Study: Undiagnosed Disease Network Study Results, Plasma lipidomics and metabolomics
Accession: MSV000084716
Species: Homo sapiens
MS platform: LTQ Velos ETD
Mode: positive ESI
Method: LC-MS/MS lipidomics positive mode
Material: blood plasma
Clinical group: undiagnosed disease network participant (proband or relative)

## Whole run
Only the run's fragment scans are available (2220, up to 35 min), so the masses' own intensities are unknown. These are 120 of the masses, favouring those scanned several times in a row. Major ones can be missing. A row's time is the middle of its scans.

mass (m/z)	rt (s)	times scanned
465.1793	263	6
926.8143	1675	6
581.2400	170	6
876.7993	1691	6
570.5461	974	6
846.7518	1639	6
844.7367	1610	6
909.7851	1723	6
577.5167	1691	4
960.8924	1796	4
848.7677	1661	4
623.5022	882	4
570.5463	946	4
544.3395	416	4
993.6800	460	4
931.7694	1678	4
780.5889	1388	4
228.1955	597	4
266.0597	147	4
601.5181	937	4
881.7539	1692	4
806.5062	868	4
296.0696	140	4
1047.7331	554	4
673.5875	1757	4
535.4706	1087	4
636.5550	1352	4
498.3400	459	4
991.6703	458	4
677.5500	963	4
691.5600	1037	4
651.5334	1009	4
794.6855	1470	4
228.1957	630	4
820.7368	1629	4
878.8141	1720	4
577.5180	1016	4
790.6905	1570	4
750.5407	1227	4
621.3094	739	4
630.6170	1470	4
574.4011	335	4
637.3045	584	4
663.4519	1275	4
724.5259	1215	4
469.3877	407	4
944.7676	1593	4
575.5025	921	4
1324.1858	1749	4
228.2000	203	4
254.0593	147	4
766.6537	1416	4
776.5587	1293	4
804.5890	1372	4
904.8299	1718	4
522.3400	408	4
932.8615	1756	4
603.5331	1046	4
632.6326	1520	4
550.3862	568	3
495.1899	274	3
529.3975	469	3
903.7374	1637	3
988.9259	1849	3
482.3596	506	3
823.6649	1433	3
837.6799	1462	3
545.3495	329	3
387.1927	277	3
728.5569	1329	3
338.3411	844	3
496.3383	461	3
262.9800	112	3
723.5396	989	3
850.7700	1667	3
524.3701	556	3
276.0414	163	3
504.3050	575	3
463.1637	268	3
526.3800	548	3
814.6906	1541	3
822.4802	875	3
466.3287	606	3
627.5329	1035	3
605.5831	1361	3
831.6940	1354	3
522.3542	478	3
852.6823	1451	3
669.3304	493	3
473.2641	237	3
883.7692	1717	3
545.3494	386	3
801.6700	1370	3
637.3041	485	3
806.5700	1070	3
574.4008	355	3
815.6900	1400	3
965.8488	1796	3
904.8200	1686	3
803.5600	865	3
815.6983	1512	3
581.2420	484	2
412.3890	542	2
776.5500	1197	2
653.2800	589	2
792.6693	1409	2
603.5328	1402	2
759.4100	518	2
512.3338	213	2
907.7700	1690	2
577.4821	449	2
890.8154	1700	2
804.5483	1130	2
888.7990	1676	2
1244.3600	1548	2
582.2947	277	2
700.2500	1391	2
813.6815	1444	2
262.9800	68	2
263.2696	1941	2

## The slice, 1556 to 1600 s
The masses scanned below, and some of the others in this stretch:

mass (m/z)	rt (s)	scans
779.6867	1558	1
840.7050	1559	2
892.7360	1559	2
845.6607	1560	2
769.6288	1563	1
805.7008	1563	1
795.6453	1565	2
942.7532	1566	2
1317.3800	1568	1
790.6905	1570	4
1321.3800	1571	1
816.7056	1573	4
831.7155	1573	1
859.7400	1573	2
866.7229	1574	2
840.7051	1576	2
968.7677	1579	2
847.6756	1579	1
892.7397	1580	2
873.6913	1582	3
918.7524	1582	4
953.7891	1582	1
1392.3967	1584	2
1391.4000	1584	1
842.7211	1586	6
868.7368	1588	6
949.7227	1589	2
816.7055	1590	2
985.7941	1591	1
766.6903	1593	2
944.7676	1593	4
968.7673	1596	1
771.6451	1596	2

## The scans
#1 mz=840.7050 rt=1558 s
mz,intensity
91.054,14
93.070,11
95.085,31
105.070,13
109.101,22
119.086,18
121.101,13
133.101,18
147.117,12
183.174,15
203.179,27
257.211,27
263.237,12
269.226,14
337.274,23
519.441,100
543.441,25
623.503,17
[M+NH4]+ of TG 50:6, C53H90O6 (rule-based lipid annotation). Sum composition; the individual chains are not resolved.
Assigned peaks:
623.503 C41H67O4+
543.441 C35H59O4+
519.441 C33H59O4+
337.274 C21H37O3+
269.226 C20H29+
263.237 C18H31O+
257.211 C15H29O3+
203.179 C15H23+
183.174 C12H23O+
147.117 C11H15+
133.101 C10H13+
121.101 C9H13+
119.086 C9H11+
109.101 C8H13+
105.070 C8H9+
95.085 C7H11+
93.070 C7H9+
91.054 C7H7+

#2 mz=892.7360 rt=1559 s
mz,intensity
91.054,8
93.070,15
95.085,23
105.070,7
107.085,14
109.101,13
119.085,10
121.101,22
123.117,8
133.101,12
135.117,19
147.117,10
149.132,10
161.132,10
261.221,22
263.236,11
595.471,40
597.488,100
[M+NH4]+ of TG 54:8, C57H94O6 (rule-based lipid annotation).
Assigned peaks:
597.488 C39H65O4+
595.471 C39H63O4+
263.236 C18H31O+
261.221 C18H29O+
161.132 C12H17+
149.132 C11H17+
147.117 C11H15+
135.117 C10H15+
133.101 C10H13+
123.117 C9H15+
121.101 C9H13+
119.085 C9H11+
109.101 C8H13+
107.085 C8H11+
105.070 C8H9+
95.085 C7H11+
93.070 C7H9+
91.054 C7H7+

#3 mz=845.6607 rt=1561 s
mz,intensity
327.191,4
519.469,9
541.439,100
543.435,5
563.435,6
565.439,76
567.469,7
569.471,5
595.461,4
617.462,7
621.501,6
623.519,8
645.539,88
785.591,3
Comes out with scan 1, and the two masses fit one molecule, C53H90O6, as [M+NH4]+ there and [M+Na]+ here. That would make the ion C53H90NaO6+.

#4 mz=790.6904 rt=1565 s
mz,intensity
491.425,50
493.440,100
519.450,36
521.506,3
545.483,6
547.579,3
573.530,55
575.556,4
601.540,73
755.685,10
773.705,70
Best ion formula, uncertain: C49H92NO6+. Much of the strong signal is not assigned to this ion.

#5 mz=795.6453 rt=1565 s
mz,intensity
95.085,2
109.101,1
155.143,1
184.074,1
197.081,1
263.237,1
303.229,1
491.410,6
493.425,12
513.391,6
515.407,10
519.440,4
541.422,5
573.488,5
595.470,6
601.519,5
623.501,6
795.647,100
Likely formula C49H88O6 ([M+Na]+, ion C49H88NaO6+). (p = 0.90).
Assigned peaks:
795.647 C49H88NaO6+ (precursor)
623.501 C39H68NaO4+
595.470 C37H64NaO4+
573.488 C37H65O4+
519.440 C33H59O4+
515.407 C31H56NaO4+
493.425 C31H57O4+
491.410 C31H55O4+
303.229 C18H32NaO2+
263.237 C18H31O+
197.081 C10H13O4+
155.143 C10H19O+
109.101 C8H13+
95.085 C7H11+

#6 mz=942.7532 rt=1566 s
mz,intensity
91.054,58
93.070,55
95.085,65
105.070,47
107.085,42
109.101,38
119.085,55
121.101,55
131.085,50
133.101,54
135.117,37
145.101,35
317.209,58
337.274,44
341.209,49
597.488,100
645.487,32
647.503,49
Lipid: TG 58:11 (C61H96O6, [M+NH4]+). Only the total of carbons and double bonds is known.
Assigned peaks:
647.503 C43H67O4+
645.487 C43H65O4+
597.488 C39H65O4+
337.274 C21H37O3+
145.101 C11H13+
135.117 C10H15+
133.101 C10H13+
131.085 C10H11+
121.101 C9H13+
119.085 C9H11+
109.101 C8H13+
107.085 C8H11+
105.070 C8H9+
95.085 C7H11+
93.070 C7H9+
91.054 C7H7+

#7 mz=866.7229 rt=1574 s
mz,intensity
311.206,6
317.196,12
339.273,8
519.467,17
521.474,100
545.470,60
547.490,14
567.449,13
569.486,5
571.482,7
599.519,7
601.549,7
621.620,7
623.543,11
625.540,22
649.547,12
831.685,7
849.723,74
Best ion formula, uncertain: C55H96NO6+. (p = 0.79).
Assigned peaks:
849.723 C55H95NO5+•
831.685 C55H91O5+ loss of H2O + NH3
625.540 C38H73O6+
567.449 C33H61NO6+•
545.470 C39H61O+
317.196 C16H29O6+

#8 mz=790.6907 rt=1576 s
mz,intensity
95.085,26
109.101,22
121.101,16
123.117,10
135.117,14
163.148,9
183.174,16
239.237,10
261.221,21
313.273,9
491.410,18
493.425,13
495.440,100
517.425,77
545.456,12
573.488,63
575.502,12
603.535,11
Elutes with scan 5, and together they fit one molecule, C49H88O6, as [M+Na]+ there and [M+NH4]+ here. Level 3: TG 46:3 | C49H88O6 | [M+NH4]+.
Assigned peaks:
603.535 C39H71O4+
575.502 C37H67O4+
573.488 C37H65O4+
545.456 C35H61O4+
517.425 C33H57O4+
495.440 C31H59O4+
493.425 C31H57O4+
491.410 C31H55O4+
313.273 C19H37O3+
261.221 C18H29O+
239.237 C16H31O+
183.174 C12H23O+
163.148 C12H19+
135.117 C10H15+
123.117 C9H15+
121.101 C9H13+
109.101 C8H13+
95.085 C7H11+

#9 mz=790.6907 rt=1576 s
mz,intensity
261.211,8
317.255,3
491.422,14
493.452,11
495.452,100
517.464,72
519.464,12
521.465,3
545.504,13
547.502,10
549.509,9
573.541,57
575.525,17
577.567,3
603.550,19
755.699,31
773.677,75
Appears at about the same time as scan 5, and together they fit one molecule, C49H88O6, as [M+Na]+ there and [M+NH4]+ here. So this ion is probably C49H92NO6+.

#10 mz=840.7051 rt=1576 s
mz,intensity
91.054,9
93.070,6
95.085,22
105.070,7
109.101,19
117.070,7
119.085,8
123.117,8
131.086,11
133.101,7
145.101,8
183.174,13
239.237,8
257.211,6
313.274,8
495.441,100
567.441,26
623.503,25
Level 3: TG 50:6 | C53H90O6 | [M+NH4]+.
Assigned peaks:
623.503 C41H67O4+
567.441 C37H59O4+
495.441 C31H59O4+
313.274 C19H37O3+
257.211 C15H29O3+
239.237 C16H31O+
183.174 C12H23O+
145.101 C11H13+
133.101 C10H13+
131.086 C10H11+
123.117 C9H15+
119.085 C9H11+
117.070 C9H9+
109.101 C8H13+
105.070 C8H9+
95.085 C7H11+
93.070 C7H9+
91.054 C7H7+

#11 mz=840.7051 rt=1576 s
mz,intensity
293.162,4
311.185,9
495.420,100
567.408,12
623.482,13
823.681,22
Likely formula C53H90O6 ([M+NH4]+, ion C53H94NO6+). A better scan would help confirm this. (p = 0.91).
Assigned peaks:
823.681 C53H91O6+ loss of NH3
495.420 C34H55O2+
311.185 C17H27O5+

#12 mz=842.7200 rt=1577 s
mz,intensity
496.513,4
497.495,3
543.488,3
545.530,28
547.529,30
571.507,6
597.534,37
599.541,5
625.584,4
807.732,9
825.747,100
Ion formula C53H96NO6+; adduct and structure open. A better scan would help confirm this. Much of the strong signal is not assigned to this ion.

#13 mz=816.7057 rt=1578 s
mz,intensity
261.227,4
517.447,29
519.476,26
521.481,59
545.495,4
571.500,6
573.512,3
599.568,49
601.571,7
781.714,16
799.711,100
Best ion formula, uncertain: C51H94NO6+.

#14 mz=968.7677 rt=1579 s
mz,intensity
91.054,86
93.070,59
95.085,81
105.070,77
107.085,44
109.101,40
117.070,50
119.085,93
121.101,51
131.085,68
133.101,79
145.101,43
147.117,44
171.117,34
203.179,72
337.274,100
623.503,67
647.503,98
[M+NH4]+ of TG 60:12, C63H98O6 (rule-based lipid annotation).
Assigned peaks:
647.503 C43H67O4+
623.503 C41H67O4+
337.274 C21H37O3+
203.179 C15H23+
171.117 C13H15+
147.117 C11H15+
145.101 C11H13+
133.101 C10H13+
131.085 C10H11+
121.101 C9H13+
119.085 C9H11+
117.070 C9H9+
109.101 C8H13+
107.085 C8H11+
105.070 C8H9+
95.085 C7H11+
93.070 C7H9+
91.054 C7H7+

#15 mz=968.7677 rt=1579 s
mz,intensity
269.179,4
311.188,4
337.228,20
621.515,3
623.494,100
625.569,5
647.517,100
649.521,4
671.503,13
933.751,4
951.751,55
Best ion formula, uncertain: C63H102NO6+.

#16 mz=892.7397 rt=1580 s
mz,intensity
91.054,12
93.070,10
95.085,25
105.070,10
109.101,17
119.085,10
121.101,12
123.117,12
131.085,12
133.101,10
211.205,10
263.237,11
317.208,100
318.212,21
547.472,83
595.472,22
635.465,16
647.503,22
Lipid: TG 54:8 (C57H94O6, [M+NH4]+).
Assigned peaks:
647.503 C43H67O4+
635.465 C41H63O5+
595.472 C39H63O4+
547.472 C35H63O4+
263.237 C18H31O+
211.205 C14H27O+
133.101 C10H13+
131.085 C10H11+
123.117 C9H15+
121.101 C9H13+
119.085 C9H11+
109.101 C8H13+
105.070 C8H9+
95.085 C7H11+
93.070 C7H9+
91.054 C7H7+

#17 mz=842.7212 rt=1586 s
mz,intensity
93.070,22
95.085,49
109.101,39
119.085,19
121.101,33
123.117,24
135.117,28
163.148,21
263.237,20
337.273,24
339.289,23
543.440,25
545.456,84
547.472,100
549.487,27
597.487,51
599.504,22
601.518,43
Lipid: TG 50:5 (C53H92O6, [M+NH4]+).
Assigned peaks:
601.518 C39H69O4+
599.504 C39H67O4+
597.487 C39H65O4+
549.487 C35H65O4+
547.472 C35H63O4+
545.456 C35H61O4+
543.440 C35H59O4+
339.289 C21H39O3+
337.273 C21H37O3+
263.237 C18H31O+
163.148 C12H19+
135.117 C10H15+
123.117 C9H15+
121.101 C9H13+
119.085 C9H11+
109.101 C8H13+
95.085 C7H11+
93.070 C7H9+

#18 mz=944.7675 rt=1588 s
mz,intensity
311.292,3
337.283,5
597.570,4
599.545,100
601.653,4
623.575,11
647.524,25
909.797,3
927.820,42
Best ion formula, uncertain: C61H102NO6+.

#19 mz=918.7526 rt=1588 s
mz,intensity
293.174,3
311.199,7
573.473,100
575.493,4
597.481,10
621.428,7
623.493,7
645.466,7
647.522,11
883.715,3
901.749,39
Ion formula C59H100NO6+; adduct and structure open. (p = 0.98).
Assigned peaks:
901.749 C59H99NO5+•
647.522 C40H71O6+
573.473 C36H63NO4+•
311.199 C21H27O2+

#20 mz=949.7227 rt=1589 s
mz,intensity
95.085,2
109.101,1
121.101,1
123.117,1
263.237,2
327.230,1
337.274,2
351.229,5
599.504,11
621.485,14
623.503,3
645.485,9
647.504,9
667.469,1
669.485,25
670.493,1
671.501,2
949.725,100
Best ion formula, uncertain: C61H98NaO6+.
Assigned peaks:
949.725 C61H98NaO6+ (precursor)
647.504 C43H67O4+
599.504 C39H67O4+
351.229 C22H32NaO2+
337.274 C21H37O3+
327.230 C20H32NaO2+
263.237 C18H31O+
123.117 C9H15+
121.101 C9H13+
109.101 C8H13+
95.085 C7H11+

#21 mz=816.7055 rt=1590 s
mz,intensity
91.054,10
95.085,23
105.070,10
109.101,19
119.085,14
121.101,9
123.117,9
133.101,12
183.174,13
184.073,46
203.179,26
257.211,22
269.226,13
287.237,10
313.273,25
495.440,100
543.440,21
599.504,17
Lipid: TG 48:4 (C51H90O6, [M+NH4]+).
Assigned peaks:
599.504 C39H67O4+
543.440 C35H59O4+
495.440 C31H59O4+
313.273 C19H37O3+
287.237 C20H31O+
269.226 C20H29+
257.211 C15H29O3+
203.179 C15H23+
183.174 C12H23O+
133.101 C10H13+
123.117 C9H15+
121.101 C9H13+
119.085 C9H11+
109.101 C8H13+
105.070 C8H9+
95.085 C7H11+
91.054 C7H7+

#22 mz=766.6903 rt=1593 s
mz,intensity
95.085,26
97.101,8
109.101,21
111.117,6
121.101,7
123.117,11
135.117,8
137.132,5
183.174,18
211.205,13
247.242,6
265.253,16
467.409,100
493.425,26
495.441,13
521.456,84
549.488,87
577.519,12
triacylglycerol; TG 44:1; C47H88O6; [M+NH4]+.
Assigned peaks:
577.519 C37H69O4+
549.488 C35H65O4+
521.456 C33H61O4+
495.441 C31H59O4+
493.425 C31H57O4+
467.409 C29H55O4+
265.253 C18H33O+
247.242 C18H31+
211.205 C14H27O+
183.174 C12H23O+
137.132 C10H17+
135.117 C10H15+
123.117 C9H15+
121.101 C9H13+
111.117 C8H15+
109.101 C8H13+
97.101 C7H13+
95.085 C7H11+

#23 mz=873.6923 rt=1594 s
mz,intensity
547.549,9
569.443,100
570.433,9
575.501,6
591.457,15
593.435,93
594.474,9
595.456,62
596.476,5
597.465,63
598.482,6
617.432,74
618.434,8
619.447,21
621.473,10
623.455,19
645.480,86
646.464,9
Ion formula C55H94NaO6+; adduct and structure open. A better scan would help confirm this.

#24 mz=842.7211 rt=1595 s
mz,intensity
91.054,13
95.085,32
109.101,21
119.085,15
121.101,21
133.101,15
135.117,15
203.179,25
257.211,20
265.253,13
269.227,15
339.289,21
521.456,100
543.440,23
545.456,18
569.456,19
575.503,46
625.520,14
triacylglycerol; TG 50:5; C53H92O6; [M+NH4]+.
Assigned peaks:
625.520 C41H69O4+
575.503 C37H67O4+
569.456 C37H61O4+
545.456 C35H61O4+
543.440 C35H59O4+
521.456 C33H61O4+
339.289 C21H39O3+
269.227 C20H29+
265.253 C18H33O+
257.211 C15H29O3+
203.179 C15H23+
135.117 C10H15+
133.101 C10H13+
121.101 C9H13+
119.085 C9H11+
109.101 C8H13+
95.085 C7H11+
91.054 C7H7+

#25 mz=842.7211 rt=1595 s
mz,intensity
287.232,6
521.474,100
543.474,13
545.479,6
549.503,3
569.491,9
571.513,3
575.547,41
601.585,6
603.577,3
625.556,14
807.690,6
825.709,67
Best ion formula, uncertain: C53H96NO6+.

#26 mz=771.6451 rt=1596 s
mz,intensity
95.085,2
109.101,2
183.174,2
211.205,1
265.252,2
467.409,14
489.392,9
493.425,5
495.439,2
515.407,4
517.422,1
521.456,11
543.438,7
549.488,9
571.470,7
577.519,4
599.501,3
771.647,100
Comes out with scan 22, and together they fit one molecule, C47H88O6, as [M+NH4]+ there and [M+Na]+ here. The ion is then C47H88NaO6+.
Assigned peaks:
771.647 C47H88NaO6+ (precursor)
599.501 C37H68NaO4+
577.519 C37H69O4+
571.470 C35H64NaO4+
549.488 C35H65O4+
543.438 C33H60NaO4+
521.456 C33H61O4+
517.422 C31H58NaO4+
515.407 C31H56NaO4+
493.425 C31H57O4+
467.409 C29H55O4+
265.252 C18H33O+
211.205 C14H27O+
183.174 C12H23O+
109.101 C8H13+
95.085 C7H11+

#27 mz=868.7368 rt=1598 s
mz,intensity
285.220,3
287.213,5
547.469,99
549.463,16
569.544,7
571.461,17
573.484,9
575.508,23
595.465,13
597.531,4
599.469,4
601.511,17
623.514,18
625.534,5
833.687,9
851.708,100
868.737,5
Best ion formula, uncertain: C55H98NO6+. A better scan would help confirm this.

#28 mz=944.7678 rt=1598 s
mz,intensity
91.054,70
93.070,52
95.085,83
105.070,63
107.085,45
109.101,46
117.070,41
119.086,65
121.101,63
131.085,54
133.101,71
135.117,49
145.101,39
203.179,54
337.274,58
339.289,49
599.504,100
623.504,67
Lipid: TG 58:10 (C61H98O6, [M+NH4]+).
Assigned peaks:
623.504 C41H67O4+
599.504 C39H67O4+
339.289 C21H39O3+
337.274 C21H37O3+
203.179 C15H23+
145.101 C11H13+
135.117 C10H15+
133.101 C10H13+
131.085 C10H11+
121.101 C9H13+
119.086 C9H11+
117.070 C9H9+
109.101 C8H13+
107.085 C8H11+
105.070 C8H9+
95.085 C7H11+
93.070 C7H9+
91.054 C7H7+

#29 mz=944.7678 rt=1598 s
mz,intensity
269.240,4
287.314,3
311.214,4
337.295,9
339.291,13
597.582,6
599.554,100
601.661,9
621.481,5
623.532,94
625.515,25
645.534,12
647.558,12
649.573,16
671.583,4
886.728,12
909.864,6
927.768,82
Ion formula C61H102NO6+; adduct and structure open. (p = 0.91).
Assigned peaks:
927.768 C61H101NO5+•
886.728 C58H96NO5+ loss of C3H6O
649.573 C48H73+
647.558 C41H75O5+
645.534 C40H71NO5+•
599.554 C44H71+
597.582 C38H77O4+
339.291 C24H37N+•

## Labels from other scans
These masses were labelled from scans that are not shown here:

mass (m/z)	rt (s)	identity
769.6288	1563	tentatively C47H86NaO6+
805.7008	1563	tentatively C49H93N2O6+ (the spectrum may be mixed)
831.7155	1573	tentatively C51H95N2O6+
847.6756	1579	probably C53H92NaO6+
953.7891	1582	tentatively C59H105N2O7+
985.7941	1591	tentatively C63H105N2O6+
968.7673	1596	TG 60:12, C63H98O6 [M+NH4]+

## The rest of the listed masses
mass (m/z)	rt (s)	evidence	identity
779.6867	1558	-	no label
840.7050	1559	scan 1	TG 50:6, C53H90O6 [M+NH4]+
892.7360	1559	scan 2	TG 54:8, C57H94O6 [M+NH4]+
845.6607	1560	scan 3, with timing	probably [M+Na]+ of the molecule that gives 840.7050 (TG 50:6)
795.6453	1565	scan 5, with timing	probably [M+Na]+ of the molecule that gives 790.6905 (TG 46:3)
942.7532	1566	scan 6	TG 58:11, C61H96O6 [M+NH4]+
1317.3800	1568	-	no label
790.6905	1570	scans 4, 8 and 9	TG 46:3, C49H88O6 [M+NH4]+
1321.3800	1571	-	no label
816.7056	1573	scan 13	tentatively C51H94NO6+
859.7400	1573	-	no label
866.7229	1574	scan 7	tentatively C55H96NO6+
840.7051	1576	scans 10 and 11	TG 50:6, C53H90O6 [M+NH4]+
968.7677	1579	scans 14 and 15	TG 60:12, C63H98O6 [M+NH4]+
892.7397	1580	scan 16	TG 54:8, C57H94O6 [M+NH4]+
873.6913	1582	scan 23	probably C55H94NaO6+
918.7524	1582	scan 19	C59H100NO6+
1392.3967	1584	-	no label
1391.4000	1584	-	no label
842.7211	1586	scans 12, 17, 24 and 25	TG 50:5, C53H92O6 [M+NH4]+
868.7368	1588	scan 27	tentatively C55H98NO6+
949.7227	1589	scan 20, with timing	probably [M+Na]+ of the molecule that gives 944.7676 (TG 58:10)
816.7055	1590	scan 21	TG 48:4, C51H90O6 [M+NH4]+
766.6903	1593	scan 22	TG 44:1, C47H88O6 [M+NH4]+
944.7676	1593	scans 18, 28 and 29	TG 58:10, C61H98O6 [M+NH4]+
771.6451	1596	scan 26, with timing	probably [M+Na]+ of the molecule that gives 766.6903 (TG 44:1)

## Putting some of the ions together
- At 1559 s, 2 masses probably come from one molecule, TG 50:6 (C53H90O6): 840.7050 [M+NH4]+ and 845.6607 [M+Na]+.
- At 1570 s, 2 masses probably come from one molecule, TG 46:3 (C49H88O6): 790.6905 [M+NH4]+ and 795.6453 [M+Na]+.
- At 1593 s, 2 masses probably come from one molecule, TG 44:1 (C47H88O6): 766.6903 [M+NH4]+ and 771.6451 [M+Na]+.
- At 1593 s, 2 masses probably come from one molecule, TG 58:10 (C61H98O6): 944.7676 [M+NH4]+ and 949.7227 [M+Na]+.